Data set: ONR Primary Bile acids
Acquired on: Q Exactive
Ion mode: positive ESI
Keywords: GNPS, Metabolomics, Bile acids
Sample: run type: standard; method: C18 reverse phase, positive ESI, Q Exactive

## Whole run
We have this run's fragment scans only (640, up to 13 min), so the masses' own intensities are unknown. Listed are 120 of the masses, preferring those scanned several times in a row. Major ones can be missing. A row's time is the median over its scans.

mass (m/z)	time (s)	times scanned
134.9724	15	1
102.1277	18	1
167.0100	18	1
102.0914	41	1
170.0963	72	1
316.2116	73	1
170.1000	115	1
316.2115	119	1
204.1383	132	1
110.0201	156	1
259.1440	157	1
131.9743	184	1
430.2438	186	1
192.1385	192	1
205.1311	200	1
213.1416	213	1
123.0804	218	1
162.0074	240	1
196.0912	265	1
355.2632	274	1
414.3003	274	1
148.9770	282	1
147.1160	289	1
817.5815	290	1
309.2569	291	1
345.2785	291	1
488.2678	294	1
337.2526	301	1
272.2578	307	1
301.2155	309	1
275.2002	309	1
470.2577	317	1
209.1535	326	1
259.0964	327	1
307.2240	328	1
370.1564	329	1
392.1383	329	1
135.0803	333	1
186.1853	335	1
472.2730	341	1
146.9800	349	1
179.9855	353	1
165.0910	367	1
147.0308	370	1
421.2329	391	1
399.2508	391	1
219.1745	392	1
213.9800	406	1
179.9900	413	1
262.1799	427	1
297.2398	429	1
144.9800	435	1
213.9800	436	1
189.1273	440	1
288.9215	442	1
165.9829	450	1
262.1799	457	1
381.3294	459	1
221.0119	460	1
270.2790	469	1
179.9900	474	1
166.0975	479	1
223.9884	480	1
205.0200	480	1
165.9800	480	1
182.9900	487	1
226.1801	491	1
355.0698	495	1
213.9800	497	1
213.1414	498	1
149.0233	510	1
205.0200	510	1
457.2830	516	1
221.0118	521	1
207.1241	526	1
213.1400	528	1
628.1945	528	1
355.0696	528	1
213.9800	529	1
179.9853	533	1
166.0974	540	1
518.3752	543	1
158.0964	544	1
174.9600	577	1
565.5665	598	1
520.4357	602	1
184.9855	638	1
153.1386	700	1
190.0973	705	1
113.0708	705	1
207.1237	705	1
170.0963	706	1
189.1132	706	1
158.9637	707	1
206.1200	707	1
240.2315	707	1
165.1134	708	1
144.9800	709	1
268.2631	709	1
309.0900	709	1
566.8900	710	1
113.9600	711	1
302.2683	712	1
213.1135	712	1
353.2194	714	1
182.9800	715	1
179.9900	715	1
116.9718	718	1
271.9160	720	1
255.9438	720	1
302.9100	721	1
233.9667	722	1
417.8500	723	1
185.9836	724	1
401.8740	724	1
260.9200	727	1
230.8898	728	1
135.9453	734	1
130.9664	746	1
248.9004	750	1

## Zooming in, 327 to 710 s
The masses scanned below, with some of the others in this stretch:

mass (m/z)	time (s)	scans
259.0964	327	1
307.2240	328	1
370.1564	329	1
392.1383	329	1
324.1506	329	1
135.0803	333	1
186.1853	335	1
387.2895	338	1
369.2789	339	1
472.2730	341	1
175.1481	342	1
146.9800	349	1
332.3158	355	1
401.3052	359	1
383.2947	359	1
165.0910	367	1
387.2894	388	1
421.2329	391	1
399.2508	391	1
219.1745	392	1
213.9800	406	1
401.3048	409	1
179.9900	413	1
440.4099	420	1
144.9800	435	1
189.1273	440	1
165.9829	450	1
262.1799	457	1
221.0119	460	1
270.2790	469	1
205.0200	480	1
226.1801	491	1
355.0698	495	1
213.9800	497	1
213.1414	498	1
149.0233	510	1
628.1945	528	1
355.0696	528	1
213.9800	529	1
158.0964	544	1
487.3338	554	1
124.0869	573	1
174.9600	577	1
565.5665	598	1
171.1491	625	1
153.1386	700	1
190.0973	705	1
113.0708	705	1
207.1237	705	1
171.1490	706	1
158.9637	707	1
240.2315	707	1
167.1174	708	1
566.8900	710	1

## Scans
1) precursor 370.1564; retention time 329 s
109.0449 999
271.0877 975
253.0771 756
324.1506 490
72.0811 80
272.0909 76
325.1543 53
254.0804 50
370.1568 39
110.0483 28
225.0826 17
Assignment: [M+H]+ of C20H20FN3O3; best candidate, uncertain: CC(C)C(NC(=O)c1nn(Cc2ccc(F)cc2)c2ccccc12)C(=O)O. Class: Benzopyrazoles.
Chance of each structure for C20H20FN3O3 [M+H]+: CC(C)C(NC(=O)c1nn(Cc2ccc(F)cc2)c2ccccc12)C(=O)O: 0.66; not listed: 0.34
Peak formulas, by exact mass: 370.1568 precursor; 324.1506 C19H19FN3O+ (CH2O2 lost); 271.0877 C15H12FN2O2+ (C5H9NO lost); 253.0771 C15H10FN2O+; 109.0449 C7H6F+; 72.0811 C4H10N+

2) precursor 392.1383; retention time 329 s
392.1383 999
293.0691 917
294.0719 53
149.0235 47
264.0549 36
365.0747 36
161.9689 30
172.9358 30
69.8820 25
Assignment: Appears at about the same time as scan 1, and together they fit one molecule, C20H20FN3O3, as [M+H]+ there and [M+Na]+ here. The ion is then C20H20FN3NaO3+.
Peak formulas, by exact mass: 392.1383 precursor; 149.0235 C8H5O3+

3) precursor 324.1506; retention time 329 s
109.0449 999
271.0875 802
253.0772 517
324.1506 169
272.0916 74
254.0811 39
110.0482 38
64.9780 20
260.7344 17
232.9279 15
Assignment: Likely formula C19H18FN3O ([M+H]+, ion C19H19FN3O+).
Peak formulas, by exact mass: 324.1506 precursor; 253.0772 C15H10FN2O+ (C4H9N lost); 109.0449 C7H6F+

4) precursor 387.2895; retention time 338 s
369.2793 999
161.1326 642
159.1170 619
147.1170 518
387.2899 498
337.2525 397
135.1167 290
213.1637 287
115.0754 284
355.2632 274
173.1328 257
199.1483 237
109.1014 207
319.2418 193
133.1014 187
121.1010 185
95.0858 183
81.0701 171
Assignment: Composition C25H39O3+; not identified further.
Peak formulas, by exact mass: 387.2899 precursor; 369.2793 C25H37O2+ (H2O lost); 355.2632 C24H35O2+ (CH4O lost); 337.2525 C24H33O+; 319.2418 C24H31+; 213.1637 C16H21+; 199.1483 C15H19+; 173.1328 C13H17+; 161.1326 C12H17+; 159.1170 C12H15+; 147.1170 C11H15+; 135.1167 C10H15+; 133.1014 C10H13+; 121.1010 C9H13+; 115.0754 C6H11O2+; 109.1014 C8H13+; 95.0858 C7H11+; 81.0701 C6H9+

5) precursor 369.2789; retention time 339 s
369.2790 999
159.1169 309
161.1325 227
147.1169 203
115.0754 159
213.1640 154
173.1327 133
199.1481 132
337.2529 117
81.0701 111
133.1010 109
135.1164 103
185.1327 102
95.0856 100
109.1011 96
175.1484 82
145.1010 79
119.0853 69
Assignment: Composition C25H37O2+; not identified further. Class: Steroids and steroid derivatives.
Peak formulas, by exact mass: 369.2790 precursor; 337.2529 C24H33O+ (CH4O lost); 213.1640 C16H21+; 199.1481 C15H19+; 185.1327 C14H17+; 175.1484 C13H19+; 173.1327 C13H17+; 161.1325 C12H17+; 159.1169 C12H15+; 147.1169 C11H15+; 145.1010 C11H13+; 135.1164 C10H15+; 133.1010 C10H13+; 119.0853 C9H11+; 115.0754 C6H11O2+; 109.1011 C8H13+; 95.0856 C7H11+; 81.0701 C6H9+

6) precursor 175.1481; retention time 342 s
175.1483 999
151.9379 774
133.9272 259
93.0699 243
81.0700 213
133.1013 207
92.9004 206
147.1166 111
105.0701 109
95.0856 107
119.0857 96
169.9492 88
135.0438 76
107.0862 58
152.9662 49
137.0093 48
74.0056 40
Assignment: Composition C13H19+; not identified further.

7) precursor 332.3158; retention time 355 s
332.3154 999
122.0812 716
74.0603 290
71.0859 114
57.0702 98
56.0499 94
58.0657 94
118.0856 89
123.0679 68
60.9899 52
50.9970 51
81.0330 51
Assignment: Composition C19H42NO3+; not identified further. Class: Organonitrogen compounds.
Chance of each structure for C19H42NO3 [M]+: CCCCCCCCCCCCCCC[N+](O)(CCO)CCO (in silico): 0.15; not listed: 0.85
Peak formulas, by exact mass: 332.3154 precursor; 122.0812 C4H12NO3+; 118.0856 C5H12NO2+; 81.0330 C5H5O+; 74.0603 C3H8NO+; 71.0859 C5H11+; 58.0657 C3H8N+; 57.0702 C4H9+; 56.0499 C3H6N+

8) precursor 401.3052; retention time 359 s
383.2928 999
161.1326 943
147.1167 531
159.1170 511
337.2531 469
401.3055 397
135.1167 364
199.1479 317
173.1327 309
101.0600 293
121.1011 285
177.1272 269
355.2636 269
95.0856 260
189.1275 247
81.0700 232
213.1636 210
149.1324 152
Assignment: Composition C26H41O3+; not identified further. Class: Steroids and steroid derivatives.
Peak formulas, by exact mass: 401.3055 precursor; 355.2636 C24H35O2+ (C2H6O lost); 337.2531 C24H33O+; 213.1636 C16H21+; 199.1479 C15H19+; 189.1275 C13H17O+; 177.1272 C12H17O+; 173.1327 C13H17+; 161.1326 C12H17+; 159.1170 C12H15+; 149.1324 C11H17+; 147.1167 C11H15+; 135.1167 C10H15+; 121.1011 C9H13+; 101.0600 C5H9O2+; 95.0856 C7H11+; 81.0700 C6H9+

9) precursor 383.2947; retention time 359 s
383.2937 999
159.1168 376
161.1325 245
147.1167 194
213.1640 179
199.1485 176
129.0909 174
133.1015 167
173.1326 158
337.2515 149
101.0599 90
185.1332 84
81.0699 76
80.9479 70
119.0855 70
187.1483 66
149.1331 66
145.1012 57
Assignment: Likely formula C26H42O4 ([M+H-2H2O]+, ion C26H39O2+). Class: Steroids and steroid derivatives.
Chance of each structure for C26H42O4 [M+H-2H2O]+: CCOC(=O)CCC(C)C1CCC2C3C(O)CC4=CC(O)CCC4(C)C3CCC12C (in silico): 0.15; not listed: 0.85
Peak formulas, by exact mass: 383.2937 precursor; 213.1640 C16H21+; 199.1485 C15H19+; 187.1483 C14H19+; 185.1332 C14H17+; 173.1326 C13H17+; 161.1325 C12H17+; 159.1168 C12H15+; 149.1331 C11H17+; 147.1167 C11H15+; 145.1012 C11H13+; 133.1015 C10H13+; 129.0909 C7H13O2+; 119.0855 C9H11+; 101.0599 C5H9O2+; 81.0699 C6H9+

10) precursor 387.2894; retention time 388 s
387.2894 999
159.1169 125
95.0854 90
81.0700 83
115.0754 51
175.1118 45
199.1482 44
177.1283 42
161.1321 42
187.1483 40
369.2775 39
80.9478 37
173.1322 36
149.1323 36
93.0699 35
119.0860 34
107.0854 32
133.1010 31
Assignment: Composition C25H39O3+; not identified further. Class: Steroids and steroid derivatives.
Peak formulas, by exact mass: 387.2894 precursor; 199.1482 C15H19+; 187.1483 C14H19+; 177.1283 C12H17O+; 175.1118 C12H15O+; 173.1322 C13H17+; 161.1321 C12H17+; 159.1169 C12H15+; 149.1323 C11H17+; 133.1010 C10H13+; 119.0860 C9H11+; 115.0754 C6H11O2+; 107.0854 C8H11+; 95.0854 C7H11+; 93.0699 C7H9+; 81.0700 C6H9+

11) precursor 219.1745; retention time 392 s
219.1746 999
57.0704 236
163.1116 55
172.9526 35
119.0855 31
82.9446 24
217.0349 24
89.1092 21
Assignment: Likely formula C15H22O ([M+H]+, ion C15H23O+).
Chance of each structure for C15H22O [M+H]+: 3,5-Di-tert-butylbenzaldehyde, CC(C)(C)c1cc(C=O)cc(C(C)(C)C)c1: 0.42; not listed: 0.58
Peak formulas, by exact mass: 219.1746 precursor; 163.1116 C11H15O+ (C4H8 lost); 119.0855 C9H11+; 57.0704 C4H9+

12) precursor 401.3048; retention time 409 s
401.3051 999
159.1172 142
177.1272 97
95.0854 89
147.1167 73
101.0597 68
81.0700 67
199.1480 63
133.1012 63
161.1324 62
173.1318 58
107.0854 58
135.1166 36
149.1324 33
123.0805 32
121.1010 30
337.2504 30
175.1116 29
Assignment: Composition C26H41O3+; not identified further. Class: Steroids and steroid derivatives.
Peak formulas, by exact mass: 401.3051 precursor; 199.1480 C15H19+; 177.1272 C12H17O+; 175.1116 C12H15O+; 173.1318 C13H17+; 161.1324 C12H17+; 159.1172 C12H15+; 149.1324 C11H17+; 147.1167 C11H15+; 135.1166 C10H15+; 133.1012 C10H13+; 123.0805 C8H11O+; 121.1010 C9H13+; 107.0854 C8H11+; 101.0597 C5H9O2+; 95.0854 C7H11+; 81.0700 C6H9+

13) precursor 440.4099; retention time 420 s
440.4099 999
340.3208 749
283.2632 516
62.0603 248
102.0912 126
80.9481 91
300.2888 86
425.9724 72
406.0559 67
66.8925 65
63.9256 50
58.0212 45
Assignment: Likely formula C27H53NO3 ([M+H]+, ion C27H54NO3+).
Chance of each structure for C27H53NO3 [M+H]+: CCCCCCCCCCCCCCCC(=O)OCCN1C(C)(C)CC(O)CC1(C)C (in silico): 0.20; not listed: 0.80
Peak formulas, by exact mass: 440.4099 precursor; 340.3208 C21H42NO2+; 300.2888 C18H38NO2+; 283.2632 C18H35O2+; 102.0912 C5H12NO+; 62.0603 C2H8NO+

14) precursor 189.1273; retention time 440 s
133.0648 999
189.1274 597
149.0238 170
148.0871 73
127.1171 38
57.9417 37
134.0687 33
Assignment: Composition C13H17O+; not identified further.
Peak formulas, by exact mass: 189.1274 precursor; 133.0648 C9H9O+ (C4H8 lost)

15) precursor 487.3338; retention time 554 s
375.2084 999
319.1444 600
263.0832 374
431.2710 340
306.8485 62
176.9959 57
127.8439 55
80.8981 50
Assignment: Likely formula C30H47O3P ([M+H]+, ion C30H48O3P+). Class: Benzene and substituted derivatives.
Chance of each structure for C30H47O3P [M+H]+: CCP(=O)(Oc1ccc(C(C)(C)C)cc1C(C)(C)C)Oc1ccc(C(C)(C)C)cc1C(C)(C)C (in silico): 0.08; bis(2,4-ditert-butyl-6-methylphenyl) hydrogen phosphite, Cc1cc(C(C)(C)C)cc(C(C)(C)C)c1OP(O)Oc1c(C)cc(C(C)(C)C)cc1C(C)(C)C: 0.06; bis(2,4-ditert-butylphenyl) ethyl phosphite, CCOP(Oc1ccc(C(C)(C)C)cc1C(C)(C)C)Oc1ccc(C(C)(C)C)cc1C(C)(C)C: 0.04; bis(2,6-ditert-butyl-4-methylphenyl) hydrogen phosphite, Cc1cc(C(C)(C)C)c(OP(O)Oc2c(C(C)(C)C)cc(C)cc2C(C)(C)C)c(C(C)(C)C)c1: 0.04; not listed: 0.78
Peak formulas, by exact mass: 431.2710 C26H40O3P+ (C4H8 lost); 375.2084 C22H32O3P+; 263.0832 C14H16O3P+

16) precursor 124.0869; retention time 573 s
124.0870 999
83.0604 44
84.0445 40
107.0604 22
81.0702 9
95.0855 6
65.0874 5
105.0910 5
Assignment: Composition C6H10N3+; not identified further.
Peak formulas, by exact mass: 124.0870 precursor; 107.0604 C6H7N2+ (NH3 lost); 83.0604 C4H7N2+ (C2H3N lost)

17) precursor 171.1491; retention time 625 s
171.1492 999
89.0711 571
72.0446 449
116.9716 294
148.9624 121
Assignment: Likely formula C9H18N2O ([M+H]+, ion C9H19N2O+).
Chance of each structure for C9H18N2O [M+H]+: 3-Cyclohexyl-1,1-dimethylurea, CN(C)C(=O)NC1CCCCC1: 0.28; not listed: 0.72
Peak formulas, by exact mass: 171.1492 precursor; 89.0711 C3H9N2O+ (C6H10 lost); 72.0446 C3H6NO+ (C6H13N lost)

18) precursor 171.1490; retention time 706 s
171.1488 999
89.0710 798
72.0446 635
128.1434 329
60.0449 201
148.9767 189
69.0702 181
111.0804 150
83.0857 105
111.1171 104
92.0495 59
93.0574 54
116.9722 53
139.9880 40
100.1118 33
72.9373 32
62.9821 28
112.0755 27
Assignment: Likely formula C9H18N2O ([M+H]+, ion C9H19N2O+).
Chance of each structure for C9H18N2O [M+H]+: 3-Cyclohexyl-1,1-dimethylurea, CN(C)C(=O)NC1CCCCC1: 0.13; 3-amino-N-cyclohexylpropanamide, NCCC(=O)NC1CCCCC1: 0.07; 3-amino-N-(1-methylcyclopentyl)propanamide, CC1(NC(=O)CCN)CCCC1: 0.03; not listed: 0.77
Peak formulas, by exact mass: 171.1488 precursor; 128.1434 C8H18N+ (HNCO lost); 111.1171 C8H15+ (CH4N2O lost); 111.0804 C7H11O+ (C2H8N2 lost); 100.1118 C6H14N+ (C3H5NO lost); 92.0495 C6H6N+; 89.0710 C3H9N2O+ (C6H10 lost); 83.0857 C6H11+ (C3H8N2O lost); 72.0446 C3H6NO+ (C6H13N lost); 69.0702 C5H9+; 60.0449 C2H6NO+

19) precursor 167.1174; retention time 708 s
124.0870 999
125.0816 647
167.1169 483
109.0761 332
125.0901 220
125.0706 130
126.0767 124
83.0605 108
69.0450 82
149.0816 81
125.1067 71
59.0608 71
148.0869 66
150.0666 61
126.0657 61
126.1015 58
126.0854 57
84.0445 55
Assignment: Mass differences fit C3H6 to 125.0706. No confident formula. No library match.

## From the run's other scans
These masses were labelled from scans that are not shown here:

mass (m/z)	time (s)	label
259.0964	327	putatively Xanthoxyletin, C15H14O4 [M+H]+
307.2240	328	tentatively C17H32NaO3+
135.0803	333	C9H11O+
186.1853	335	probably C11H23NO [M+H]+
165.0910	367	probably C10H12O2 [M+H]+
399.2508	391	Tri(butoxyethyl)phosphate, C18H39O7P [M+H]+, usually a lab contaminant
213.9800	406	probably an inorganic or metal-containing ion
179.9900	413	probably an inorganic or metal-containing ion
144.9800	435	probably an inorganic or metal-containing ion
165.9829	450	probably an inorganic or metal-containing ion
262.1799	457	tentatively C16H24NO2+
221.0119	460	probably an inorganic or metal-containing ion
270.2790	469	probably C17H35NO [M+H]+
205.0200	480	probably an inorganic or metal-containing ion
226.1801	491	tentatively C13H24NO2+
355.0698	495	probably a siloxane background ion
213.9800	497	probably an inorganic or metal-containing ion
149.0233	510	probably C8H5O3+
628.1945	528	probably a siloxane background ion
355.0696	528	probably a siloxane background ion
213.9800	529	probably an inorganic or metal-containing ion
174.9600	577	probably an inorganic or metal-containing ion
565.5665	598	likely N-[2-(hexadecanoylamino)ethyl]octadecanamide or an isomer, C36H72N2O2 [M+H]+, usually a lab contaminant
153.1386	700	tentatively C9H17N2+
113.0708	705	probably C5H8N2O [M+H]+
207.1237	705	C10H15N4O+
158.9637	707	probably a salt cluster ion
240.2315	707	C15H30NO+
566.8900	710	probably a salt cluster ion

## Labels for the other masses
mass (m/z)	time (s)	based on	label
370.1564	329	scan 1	tentatively CC(C)C(NC(=O)c1nn(Cc2ccc(F)cc2)c2ccccc12)C(=O)O, C20H20FN3O3 [M+H]+
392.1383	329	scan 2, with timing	probably [M+Na]+ of the molecule that gives 370.1564 (C20H20FN3O3)
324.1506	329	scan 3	probably C19H18FN3O [M+H]+
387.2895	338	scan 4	C25H39O3+
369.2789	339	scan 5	C25H37O2+
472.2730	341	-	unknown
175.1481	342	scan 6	probably C13H19+
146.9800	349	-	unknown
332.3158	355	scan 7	C19H42NO3+
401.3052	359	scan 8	C26H41O3+
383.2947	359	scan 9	probably C26H42O4 [M+H-2H2O]+
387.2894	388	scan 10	C25H39O3+
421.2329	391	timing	probably [M+Na]+ of the molecule that gives 399.2508 (Tri(butoxyethyl)phosphate), usually a lab contaminant
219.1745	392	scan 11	probably C15H22O [M+H]+
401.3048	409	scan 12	C26H41O3+
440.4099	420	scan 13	probably C27H53NO3 [M+H]+
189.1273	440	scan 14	C13H17O+
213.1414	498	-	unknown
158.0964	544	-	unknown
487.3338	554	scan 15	probably C30H47O3P [M+H]+
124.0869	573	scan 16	C6H10N3+
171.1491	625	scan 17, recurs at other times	probably C9H18N2O [M+H]+ (perhaps background, or a peak's tail)
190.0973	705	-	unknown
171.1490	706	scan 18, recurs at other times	probably C9H18N2O [M+H]+ (perhaps background, or a peak's tail)
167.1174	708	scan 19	unknown

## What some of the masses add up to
- At 329 s, 2 masses probably come from one molecule, tentatively CC(C)C(NC(=O)c1nn(Cc2ccc(F)cc2)c2ccccc12)C(=O)O (C20H20FN3O3): 370.1564 [M+H]+ and 392.1383 [M+Na]+.
- At 391 s, 2 masses probably come from one molecule, Tri(butoxyethyl)phosphate (C18H39O7P), usually a lab contaminant: 399.2508 [M+H]+ and 421.2329 [M+Na]+.